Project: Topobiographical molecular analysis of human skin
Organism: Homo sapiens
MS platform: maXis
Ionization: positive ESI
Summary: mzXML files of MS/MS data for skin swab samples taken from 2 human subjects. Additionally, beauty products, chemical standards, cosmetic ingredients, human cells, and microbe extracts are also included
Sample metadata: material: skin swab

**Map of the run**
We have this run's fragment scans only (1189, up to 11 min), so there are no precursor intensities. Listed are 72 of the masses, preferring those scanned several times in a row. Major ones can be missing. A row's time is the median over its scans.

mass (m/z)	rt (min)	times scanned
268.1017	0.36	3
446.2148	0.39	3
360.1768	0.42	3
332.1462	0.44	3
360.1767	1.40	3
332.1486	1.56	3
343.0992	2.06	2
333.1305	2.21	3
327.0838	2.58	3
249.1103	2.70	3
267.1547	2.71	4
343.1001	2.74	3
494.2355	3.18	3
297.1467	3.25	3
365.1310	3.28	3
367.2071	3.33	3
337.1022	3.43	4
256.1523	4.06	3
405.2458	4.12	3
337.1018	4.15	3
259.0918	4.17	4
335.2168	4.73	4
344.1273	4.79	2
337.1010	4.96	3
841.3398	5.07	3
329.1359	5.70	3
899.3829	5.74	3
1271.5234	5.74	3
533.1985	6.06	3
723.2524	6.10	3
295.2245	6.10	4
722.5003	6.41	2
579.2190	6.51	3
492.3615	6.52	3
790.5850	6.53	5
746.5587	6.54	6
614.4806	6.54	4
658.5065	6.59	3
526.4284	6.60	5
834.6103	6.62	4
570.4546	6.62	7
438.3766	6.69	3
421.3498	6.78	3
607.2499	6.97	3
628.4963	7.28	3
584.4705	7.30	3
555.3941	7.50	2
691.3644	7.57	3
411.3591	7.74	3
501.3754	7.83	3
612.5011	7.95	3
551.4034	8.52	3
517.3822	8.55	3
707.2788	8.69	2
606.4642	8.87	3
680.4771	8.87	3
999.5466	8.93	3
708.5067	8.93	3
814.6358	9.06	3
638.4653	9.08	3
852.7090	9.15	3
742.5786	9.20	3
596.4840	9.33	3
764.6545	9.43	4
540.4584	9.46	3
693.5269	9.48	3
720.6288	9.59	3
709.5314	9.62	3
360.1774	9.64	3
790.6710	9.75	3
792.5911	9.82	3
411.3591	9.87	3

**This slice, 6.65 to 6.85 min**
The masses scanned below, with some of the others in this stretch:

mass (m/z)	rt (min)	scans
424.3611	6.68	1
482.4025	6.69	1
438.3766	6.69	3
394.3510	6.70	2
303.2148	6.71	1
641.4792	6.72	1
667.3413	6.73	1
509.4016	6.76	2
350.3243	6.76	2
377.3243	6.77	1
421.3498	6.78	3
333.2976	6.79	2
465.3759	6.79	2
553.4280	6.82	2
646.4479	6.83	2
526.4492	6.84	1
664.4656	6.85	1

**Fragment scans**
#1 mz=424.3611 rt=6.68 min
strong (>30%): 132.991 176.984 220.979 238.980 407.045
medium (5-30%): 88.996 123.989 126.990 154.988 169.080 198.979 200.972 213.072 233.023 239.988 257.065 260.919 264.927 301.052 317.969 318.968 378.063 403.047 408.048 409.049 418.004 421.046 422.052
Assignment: Tentative composition C22H50NO6+. A better scan would help confirm this. Much of the strong signal is not assigned to this ion.

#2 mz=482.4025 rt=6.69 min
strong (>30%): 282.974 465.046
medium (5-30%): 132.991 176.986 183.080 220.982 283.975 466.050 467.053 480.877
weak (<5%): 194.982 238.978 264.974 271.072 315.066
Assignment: Tentative composition C25H56NO7+. A better scan would help confirm this. Much of the strong signal is not assigned to this ion.

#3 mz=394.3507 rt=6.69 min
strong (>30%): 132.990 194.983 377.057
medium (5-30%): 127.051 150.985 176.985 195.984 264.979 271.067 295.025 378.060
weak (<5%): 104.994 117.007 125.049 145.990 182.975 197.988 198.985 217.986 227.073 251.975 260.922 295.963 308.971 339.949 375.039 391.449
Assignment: Tentative composition C21H48NO5+. A better scan would help confirm this. Much of the strong signal is not assigned to this ion.

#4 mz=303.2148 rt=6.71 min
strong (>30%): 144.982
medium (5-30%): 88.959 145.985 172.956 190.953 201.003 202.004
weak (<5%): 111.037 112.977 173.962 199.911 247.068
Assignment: The ion is C16H31O5+. A better scan would help confirm this. Much of the strong signal is not assigned to this ion.

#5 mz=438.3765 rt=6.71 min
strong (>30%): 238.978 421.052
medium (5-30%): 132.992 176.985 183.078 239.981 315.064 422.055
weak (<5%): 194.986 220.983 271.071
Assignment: Tentative composition C23H52NO6+. A better scan would help confirm this. Much of the strong signal is not assigned to this ion.

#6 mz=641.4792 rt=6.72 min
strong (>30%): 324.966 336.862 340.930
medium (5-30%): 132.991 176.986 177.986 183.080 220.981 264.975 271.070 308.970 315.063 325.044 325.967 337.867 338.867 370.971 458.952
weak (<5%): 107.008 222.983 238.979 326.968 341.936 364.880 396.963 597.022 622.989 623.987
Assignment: Tentative composition C33H69O11+. A better scan would help confirm this. Much of the strong signal is not assigned to this ion.

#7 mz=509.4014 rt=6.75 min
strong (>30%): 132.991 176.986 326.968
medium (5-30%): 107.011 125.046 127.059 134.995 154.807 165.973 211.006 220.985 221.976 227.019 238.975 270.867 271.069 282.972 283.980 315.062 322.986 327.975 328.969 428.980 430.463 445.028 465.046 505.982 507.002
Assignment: Tentative composition C27H57O8+. A better scan would help confirm this. Much of the strong signal is not assigned to this ion.

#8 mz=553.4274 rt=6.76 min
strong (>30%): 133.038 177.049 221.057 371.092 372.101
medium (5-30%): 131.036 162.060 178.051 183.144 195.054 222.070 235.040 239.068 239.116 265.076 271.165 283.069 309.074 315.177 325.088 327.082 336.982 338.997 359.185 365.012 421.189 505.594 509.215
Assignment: Tentative composition C29H61O9+. A better scan would help confirm this. Much of the strong signal is not assigned to this ion.

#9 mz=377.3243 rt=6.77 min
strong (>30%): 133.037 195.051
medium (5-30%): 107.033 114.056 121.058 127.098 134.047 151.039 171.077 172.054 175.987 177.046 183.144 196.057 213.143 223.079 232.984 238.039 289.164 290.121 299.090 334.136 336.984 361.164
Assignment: Tentative composition C21H45O5+. A better scan would help confirm this. Much of the strong signal is not assigned to this ion.

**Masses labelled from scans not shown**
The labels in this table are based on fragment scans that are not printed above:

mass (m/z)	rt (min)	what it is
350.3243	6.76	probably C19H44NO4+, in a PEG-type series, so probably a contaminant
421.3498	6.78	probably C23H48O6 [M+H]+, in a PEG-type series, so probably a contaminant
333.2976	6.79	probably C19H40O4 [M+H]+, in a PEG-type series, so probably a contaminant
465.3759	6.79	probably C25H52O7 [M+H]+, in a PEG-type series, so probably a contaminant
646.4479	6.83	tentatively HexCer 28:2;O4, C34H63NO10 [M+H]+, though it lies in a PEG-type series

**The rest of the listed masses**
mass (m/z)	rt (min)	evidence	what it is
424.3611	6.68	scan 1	tentatively C22H50NO6+ (the spectrum may be mixed)
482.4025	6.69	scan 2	tentatively C25H56NO7+ (the spectrum may be mixed), in a PEG-type series, so probably a contaminant
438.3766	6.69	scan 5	tentatively C23H52NO6+ (the spectrum may be mixed), in a PEG-type series, so probably a contaminant
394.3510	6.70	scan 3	tentatively C21H48NO5+ (the spectrum may be mixed), in a PEG-type series, so probably a contaminant
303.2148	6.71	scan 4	probably C16H31O5+ (the spectrum may be mixed)
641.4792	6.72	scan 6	tentatively C33H69O11+ (the spectrum may be mixed)
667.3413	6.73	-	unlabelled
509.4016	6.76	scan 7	tentatively C27H57O8+ (the spectrum may be mixed), in a PEG-type series, so probably a contaminant
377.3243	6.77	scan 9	tentatively C21H45O5+ (the spectrum may be mixed), in a PEG-type series, so probably a contaminant
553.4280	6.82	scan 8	tentatively C29H61O9+ (the spectrum may be mixed), in a PEG-type series, so probably a contaminant
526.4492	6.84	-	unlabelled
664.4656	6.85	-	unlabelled